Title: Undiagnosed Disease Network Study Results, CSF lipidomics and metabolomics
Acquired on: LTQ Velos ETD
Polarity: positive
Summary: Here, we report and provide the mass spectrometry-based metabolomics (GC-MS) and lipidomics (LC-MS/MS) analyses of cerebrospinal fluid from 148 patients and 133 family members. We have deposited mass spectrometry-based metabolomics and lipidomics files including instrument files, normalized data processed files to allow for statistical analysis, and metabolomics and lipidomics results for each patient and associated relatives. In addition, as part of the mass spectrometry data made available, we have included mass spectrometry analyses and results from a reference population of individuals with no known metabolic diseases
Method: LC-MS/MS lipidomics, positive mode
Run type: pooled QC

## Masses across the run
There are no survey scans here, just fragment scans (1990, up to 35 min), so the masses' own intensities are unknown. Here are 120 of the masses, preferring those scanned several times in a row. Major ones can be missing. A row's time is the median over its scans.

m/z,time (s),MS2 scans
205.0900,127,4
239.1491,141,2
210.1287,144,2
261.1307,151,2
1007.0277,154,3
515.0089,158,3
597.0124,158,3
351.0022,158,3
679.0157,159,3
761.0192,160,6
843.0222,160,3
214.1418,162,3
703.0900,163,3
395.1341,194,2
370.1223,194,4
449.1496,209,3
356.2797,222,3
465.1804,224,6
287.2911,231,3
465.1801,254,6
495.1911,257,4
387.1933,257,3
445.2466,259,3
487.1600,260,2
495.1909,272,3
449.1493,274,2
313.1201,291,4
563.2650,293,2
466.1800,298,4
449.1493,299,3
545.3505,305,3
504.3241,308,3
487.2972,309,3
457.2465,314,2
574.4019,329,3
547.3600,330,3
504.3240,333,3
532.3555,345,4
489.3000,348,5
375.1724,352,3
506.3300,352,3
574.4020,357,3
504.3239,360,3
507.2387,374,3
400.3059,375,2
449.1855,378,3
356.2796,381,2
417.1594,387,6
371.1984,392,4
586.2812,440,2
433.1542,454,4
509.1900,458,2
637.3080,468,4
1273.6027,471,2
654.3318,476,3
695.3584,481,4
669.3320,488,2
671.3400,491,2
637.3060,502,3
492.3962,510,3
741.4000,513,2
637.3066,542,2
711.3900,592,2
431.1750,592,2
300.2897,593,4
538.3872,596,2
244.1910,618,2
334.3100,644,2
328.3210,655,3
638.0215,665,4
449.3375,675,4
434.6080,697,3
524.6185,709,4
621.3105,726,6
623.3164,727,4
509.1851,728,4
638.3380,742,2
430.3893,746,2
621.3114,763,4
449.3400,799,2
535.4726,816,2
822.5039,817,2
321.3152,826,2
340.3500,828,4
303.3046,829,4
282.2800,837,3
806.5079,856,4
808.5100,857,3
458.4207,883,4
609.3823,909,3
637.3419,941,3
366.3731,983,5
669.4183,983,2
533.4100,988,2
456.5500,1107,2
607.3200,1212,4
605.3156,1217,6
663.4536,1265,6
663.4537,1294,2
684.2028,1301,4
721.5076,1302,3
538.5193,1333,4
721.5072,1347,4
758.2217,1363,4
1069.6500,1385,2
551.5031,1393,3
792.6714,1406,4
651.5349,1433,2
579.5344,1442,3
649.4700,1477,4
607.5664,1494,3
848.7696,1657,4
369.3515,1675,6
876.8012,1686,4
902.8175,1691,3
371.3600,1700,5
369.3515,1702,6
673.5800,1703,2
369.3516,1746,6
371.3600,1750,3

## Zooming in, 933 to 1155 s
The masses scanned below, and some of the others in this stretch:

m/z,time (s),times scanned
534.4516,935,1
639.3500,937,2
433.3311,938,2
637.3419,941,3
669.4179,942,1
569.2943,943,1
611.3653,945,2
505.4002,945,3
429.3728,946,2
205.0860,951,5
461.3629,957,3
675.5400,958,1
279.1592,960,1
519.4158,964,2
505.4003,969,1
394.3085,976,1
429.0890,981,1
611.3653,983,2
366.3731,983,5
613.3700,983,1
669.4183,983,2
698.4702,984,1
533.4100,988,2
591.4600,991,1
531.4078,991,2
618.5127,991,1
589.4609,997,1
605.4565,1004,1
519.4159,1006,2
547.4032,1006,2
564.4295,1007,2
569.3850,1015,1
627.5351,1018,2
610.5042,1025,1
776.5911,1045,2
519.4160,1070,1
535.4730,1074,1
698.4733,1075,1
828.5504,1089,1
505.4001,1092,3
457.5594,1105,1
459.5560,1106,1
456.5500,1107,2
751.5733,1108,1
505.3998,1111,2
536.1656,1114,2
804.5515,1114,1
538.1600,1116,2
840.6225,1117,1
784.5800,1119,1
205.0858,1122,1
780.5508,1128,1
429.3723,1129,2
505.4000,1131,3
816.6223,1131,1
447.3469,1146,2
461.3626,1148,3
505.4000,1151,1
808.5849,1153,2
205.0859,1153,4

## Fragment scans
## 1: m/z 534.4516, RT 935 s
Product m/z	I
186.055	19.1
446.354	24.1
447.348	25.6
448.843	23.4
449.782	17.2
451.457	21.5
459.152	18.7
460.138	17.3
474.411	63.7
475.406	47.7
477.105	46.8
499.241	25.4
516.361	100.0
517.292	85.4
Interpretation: Ion formula probably C33H60NO4+.

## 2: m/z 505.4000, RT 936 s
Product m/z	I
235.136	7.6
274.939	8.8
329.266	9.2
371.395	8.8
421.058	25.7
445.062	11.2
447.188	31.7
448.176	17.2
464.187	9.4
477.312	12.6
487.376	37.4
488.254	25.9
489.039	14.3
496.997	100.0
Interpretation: Ion formula probably C30H53N2O4+. A better scan would help confirm this. Much of the strong signal is not assigned to this ion.

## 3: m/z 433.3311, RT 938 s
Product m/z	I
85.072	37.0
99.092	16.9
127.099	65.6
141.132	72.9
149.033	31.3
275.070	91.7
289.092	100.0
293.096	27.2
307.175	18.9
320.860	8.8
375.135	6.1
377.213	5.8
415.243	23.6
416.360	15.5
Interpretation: Ion formula probably C27H45O4+. A better scan would help confirm this. Much of the strong signal is not assigned to this ion.

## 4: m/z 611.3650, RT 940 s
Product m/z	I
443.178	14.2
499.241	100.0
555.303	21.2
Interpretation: Ion formula probably C40H52O3P+.
Ranked candidates for C40H51O3P [M+H]+:
  CC(C)(C)c1ccc(OP(Oc2ccc(-c3ccccc3)cc2)Oc2ccc(C(C)(C)C)cc2C(C)(C)C)c(C(C)(C)C)c1 (in silico), p=0.10
  other, p=0.90
Annotated peaks:
  555.303 C36H44O3P+
  499.241 C32H36O3P+
  443.178 C28H28O3P+

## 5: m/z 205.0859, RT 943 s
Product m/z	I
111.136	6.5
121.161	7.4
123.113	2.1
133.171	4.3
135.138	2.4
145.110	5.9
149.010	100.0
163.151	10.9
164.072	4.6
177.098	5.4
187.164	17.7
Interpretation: Ion formula probably C12H13O3+. A better scan would help confirm this. Much of the strong signal is not assigned to this ion.

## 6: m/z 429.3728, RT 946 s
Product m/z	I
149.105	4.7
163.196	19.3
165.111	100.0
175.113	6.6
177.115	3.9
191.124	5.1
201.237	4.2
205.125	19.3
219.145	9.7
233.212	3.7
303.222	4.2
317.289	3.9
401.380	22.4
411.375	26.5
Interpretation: Ion formula probably C29H49O2+. Much of the strong signal is not assigned to this ion.

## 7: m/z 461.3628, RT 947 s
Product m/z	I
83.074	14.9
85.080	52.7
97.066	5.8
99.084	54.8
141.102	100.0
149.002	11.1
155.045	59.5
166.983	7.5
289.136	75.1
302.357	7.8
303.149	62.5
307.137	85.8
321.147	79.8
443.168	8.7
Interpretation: Ion formula probably C29H49O4+. A better scan would help confirm this. Much of the strong signal is not assigned to this ion.

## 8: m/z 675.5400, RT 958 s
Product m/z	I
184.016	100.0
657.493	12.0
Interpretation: Ion formula probably C37H76N2O6P+. A better scan would help confirm this.
Annotated peaks:
  184.016 C7H7NO3P+

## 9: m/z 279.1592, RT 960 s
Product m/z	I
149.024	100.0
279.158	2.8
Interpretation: Ion C16H23O4+, likely [M+H]+ of C16H22O4; structure open.
Ranked candidates for C16H22O4 [M+H]+:
  Dibutyl phthalate, CCCCOC(=O)c1ccccc1C(=O)OCCCC, p=0.14
  Diisobutyl phthalate, CC(C)COC(=O)c1ccccc1C(=O)OCC(C)C, p=0.09
  Octyl hydrogen phthalate, CCCCCCCCOC(=O)c1ccccc1C(=O)O, p=0.08
  other, p=0.69
Annotated peaks:
  279.158 C16H23O4+ (precursor)
  149.024 C8H5O3+

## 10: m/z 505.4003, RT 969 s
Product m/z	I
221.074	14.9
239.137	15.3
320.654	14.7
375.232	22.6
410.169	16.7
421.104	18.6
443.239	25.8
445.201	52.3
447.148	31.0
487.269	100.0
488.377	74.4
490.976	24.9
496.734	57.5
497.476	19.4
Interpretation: Ion formula probably C30H53N2O4+. A better scan would help confirm this. Much of the strong signal is not assigned to this ion.

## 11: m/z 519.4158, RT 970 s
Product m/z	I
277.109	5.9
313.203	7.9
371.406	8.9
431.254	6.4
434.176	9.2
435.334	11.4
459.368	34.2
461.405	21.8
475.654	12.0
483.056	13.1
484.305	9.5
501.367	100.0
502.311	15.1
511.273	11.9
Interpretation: Ion formula probably C31H55N2O4+. A better scan would help confirm this.

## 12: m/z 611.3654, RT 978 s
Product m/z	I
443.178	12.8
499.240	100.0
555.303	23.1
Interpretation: Ion formula probably C40H52O3P+.
Ranked candidates for C40H51O3P [M+H]+:
  CC(C)(C)c1ccc(OP(Oc2ccc(-c3ccccc3)cc2)Oc2ccc(C(C)(C)C)cc2C(C)(C)C)c(C(C)(C)C)c1 (in silico), p=0.10
  other, p=0.90
Annotated peaks:
  555.303 C36H44O3P+
  499.240 C32H36O3P+
  443.178 C28H28O3P+

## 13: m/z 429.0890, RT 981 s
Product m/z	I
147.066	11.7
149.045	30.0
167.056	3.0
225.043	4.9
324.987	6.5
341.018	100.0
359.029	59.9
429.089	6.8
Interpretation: Reads as siloxane background ion.

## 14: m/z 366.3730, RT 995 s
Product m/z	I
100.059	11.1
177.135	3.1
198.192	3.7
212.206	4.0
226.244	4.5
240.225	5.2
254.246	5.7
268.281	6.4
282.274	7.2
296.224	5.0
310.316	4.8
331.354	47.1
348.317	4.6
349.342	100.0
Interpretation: Ion formula probably C24H48NO+.

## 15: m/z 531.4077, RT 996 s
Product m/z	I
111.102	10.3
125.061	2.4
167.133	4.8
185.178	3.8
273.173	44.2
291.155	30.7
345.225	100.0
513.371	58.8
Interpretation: Ion formula probably C30H59O5S+. A better scan would help confirm this. Much of the strong signal is not assigned to this ion.

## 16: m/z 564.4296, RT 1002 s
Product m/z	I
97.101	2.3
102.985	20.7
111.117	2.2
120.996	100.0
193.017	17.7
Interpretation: Ion C30H62NO6S+, likely [M+NH4]+ of C30H58O6S; structure open.
Ranked candidates for C30H58O6S [M+NH4]+:
  Propanoic acid, 3,3'-sulfonylbis-, didodecyl ester, CCCCCCCCCCCCOC(=O)CCS(=O)(=O)CCC(=O)OCCCCCCCCCCCC, p=0.46
  other, p=0.54
Annotated peaks:
  193.017 C6H9O5S+
  120.996 C3H5O3S+
  102.985 C3H3O2S+

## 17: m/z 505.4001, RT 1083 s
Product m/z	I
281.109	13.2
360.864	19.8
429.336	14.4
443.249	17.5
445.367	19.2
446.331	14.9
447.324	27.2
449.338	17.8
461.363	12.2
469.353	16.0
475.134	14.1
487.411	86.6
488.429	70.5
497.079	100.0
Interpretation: Ion formula probably C30H53N2O4+. A better scan would help confirm this.

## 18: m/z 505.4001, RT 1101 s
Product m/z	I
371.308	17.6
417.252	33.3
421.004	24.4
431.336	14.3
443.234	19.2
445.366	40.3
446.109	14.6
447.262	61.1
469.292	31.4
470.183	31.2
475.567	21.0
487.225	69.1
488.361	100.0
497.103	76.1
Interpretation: Ion formula probably C30H53N2O4+.

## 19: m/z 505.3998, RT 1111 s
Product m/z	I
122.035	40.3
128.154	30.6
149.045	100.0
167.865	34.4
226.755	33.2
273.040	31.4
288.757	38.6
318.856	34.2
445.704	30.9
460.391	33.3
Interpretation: Ion formula probably C30H53N2O4+. A better scan would help confirm this.

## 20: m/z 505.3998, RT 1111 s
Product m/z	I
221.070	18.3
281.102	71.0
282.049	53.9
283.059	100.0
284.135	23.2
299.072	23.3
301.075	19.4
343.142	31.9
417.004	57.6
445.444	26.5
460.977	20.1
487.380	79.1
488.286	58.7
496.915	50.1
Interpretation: Ion formula probably C30H53N2O4+. A better scan would help confirm this.

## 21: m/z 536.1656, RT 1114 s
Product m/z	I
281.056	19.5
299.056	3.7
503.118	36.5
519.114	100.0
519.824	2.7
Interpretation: Reads as siloxane background ion. A better scan would help confirm this.

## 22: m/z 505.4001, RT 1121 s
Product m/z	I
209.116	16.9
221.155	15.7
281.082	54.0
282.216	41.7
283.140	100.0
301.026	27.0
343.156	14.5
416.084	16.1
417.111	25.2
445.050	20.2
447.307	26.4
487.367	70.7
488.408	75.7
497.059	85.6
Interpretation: Ion formula probably C30H53N2O4+. A better scan would help confirm this. Much of the strong signal is not assigned to this ion.

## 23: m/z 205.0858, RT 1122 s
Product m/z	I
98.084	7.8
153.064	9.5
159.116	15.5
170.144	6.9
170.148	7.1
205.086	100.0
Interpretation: Ion formula probably C12H13O3+. A better scan would help confirm this.

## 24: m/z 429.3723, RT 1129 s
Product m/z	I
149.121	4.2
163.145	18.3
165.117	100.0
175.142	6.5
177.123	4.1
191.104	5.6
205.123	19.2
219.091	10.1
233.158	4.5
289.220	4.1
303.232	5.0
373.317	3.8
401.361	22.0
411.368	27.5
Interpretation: Composition C29H49O2+; not identified further. A better scan would help confirm this. Much of the strong signal is not assigned to this ion.

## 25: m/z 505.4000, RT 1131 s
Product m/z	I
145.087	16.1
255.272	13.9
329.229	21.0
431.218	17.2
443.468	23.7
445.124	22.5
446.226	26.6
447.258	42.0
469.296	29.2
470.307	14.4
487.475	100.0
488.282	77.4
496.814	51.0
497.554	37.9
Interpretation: Ion formula probably C30H53N2O4+. A better scan would help confirm this. Much of the strong signal is not assigned to this ion.

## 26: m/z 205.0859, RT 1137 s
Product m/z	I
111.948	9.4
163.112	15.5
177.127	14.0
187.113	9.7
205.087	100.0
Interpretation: Ion formula probably C12H13O3+.

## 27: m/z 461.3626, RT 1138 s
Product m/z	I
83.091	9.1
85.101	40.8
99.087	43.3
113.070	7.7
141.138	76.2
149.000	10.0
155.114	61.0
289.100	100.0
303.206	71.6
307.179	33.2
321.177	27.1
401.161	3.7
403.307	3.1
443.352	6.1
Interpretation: Ion formula probably C29H49O4+. A better scan would help confirm this. Much of the strong signal is not assigned to this ion.

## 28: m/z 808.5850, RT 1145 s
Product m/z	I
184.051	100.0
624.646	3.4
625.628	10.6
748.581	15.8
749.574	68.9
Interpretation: Composition C46H83NO8P+; not identified further. A better scan would help confirm this.

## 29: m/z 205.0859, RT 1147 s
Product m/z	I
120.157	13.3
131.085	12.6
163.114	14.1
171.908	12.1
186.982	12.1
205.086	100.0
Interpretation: Ion formula probably C12H13O3+. A better scan would help confirm this.

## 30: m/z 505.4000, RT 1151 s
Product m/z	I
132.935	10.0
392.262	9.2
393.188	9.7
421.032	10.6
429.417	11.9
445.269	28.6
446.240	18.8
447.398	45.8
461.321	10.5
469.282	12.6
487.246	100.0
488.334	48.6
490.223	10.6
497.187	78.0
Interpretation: Ion formula probably C30H53N2O4+. A better scan would help confirm this.

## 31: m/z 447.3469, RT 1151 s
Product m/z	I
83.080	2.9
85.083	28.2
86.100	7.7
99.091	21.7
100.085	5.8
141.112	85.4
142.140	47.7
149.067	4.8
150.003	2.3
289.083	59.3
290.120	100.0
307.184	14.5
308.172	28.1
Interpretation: Ion formula probably C28H47O4+. A better scan would help confirm this. Much of the strong signal is not assigned to this ion.

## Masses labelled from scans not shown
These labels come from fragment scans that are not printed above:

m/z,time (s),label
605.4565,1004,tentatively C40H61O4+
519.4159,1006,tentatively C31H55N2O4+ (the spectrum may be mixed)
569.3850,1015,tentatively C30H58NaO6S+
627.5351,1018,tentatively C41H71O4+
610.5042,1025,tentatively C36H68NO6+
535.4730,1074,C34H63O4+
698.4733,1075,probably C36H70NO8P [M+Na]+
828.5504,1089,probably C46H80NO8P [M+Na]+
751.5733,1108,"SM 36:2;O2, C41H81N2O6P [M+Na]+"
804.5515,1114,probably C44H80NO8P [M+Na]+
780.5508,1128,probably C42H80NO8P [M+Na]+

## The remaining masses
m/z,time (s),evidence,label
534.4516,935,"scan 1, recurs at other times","tentatively C33H60NO4+ (perhaps background, or a peak's tail)"
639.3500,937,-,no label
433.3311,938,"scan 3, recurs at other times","tentatively C27H45O4+ (the spectrum may be mixed) (perhaps background, or a peak's tail)"
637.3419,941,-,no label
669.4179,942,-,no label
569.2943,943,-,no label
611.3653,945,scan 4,tentatively C40H52O3P+
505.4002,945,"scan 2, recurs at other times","tentatively C30H53N2O4+ (the spectrum may be mixed) (perhaps background, or a peak's tail)"
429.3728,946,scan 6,tentatively C29H49O2+ (the spectrum may be mixed)
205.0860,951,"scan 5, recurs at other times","tentatively C12H13O3+ (the spectrum may be mixed) (perhaps background, or a peak's tail)"
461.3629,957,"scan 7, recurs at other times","tentatively C29H49O4+ (the spectrum may be mixed) (perhaps background, or a peak's tail)"
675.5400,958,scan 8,tentatively C37H76N2O6P+
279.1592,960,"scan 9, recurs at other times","probably C16H22O4 [M+H]+ (perhaps background, or a peak's tail)"
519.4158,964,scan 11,tentatively C31H55N2O4+
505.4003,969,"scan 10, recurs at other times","tentatively C30H53N2O4+ (the spectrum may be mixed) (perhaps background, or a peak's tail)"
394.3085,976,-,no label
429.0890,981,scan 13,probably a siloxane background ion
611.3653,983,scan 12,tentatively C40H52O3P+
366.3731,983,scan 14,tentatively C24H48NO+
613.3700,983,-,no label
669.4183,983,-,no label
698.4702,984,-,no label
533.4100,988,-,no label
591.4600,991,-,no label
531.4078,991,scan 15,tentatively C30H59O5S+ (the spectrum may be mixed)
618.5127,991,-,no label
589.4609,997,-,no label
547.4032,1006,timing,probably [M+H]+ of the molecule that gives 564.4295 (C30H58O6S)
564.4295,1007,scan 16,probably C30H58O6S [M+NH4]+
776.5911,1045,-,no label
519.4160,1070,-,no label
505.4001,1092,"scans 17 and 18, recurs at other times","tentatively C30H53N2O4+ (perhaps background, or a peak's tail)"
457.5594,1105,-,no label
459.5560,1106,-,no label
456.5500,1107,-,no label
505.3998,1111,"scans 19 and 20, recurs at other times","tentatively C30H53N2O4+ (perhaps background, or a peak's tail)"
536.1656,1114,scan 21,probably a siloxane background ion
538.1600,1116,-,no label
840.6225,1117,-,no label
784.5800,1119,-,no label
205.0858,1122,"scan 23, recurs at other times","tentatively C12H13O3+ (perhaps background, or a peak's tail)"
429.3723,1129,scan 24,probably C29H49O2+ (the spectrum may be mixed)
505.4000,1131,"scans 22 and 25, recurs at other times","tentatively C30H53N2O4+ (the spectrum may be mixed) (perhaps background, or a peak's tail)"
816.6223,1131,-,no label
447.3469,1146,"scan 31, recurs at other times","tentatively C28H47O4+ (the spectrum may be mixed) (perhaps background, or a peak's tail)"
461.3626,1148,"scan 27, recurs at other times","tentatively C29H49O4+ (the spectrum may be mixed) (perhaps background, or a peak's tail)"
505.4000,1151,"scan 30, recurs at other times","tentatively C30H53N2O4+ (perhaps background, or a peak's tail)"
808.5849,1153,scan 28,probably C46H83NO8P+
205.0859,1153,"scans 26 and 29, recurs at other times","tentatively C12H13O3+ (perhaps background, or a peak's tail)"

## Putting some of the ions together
- At 1007 s, 2 masses probably come from one molecule, C30H58O6S: 564.4295 [M+NH4]+ and 547.4032 [M+H]+.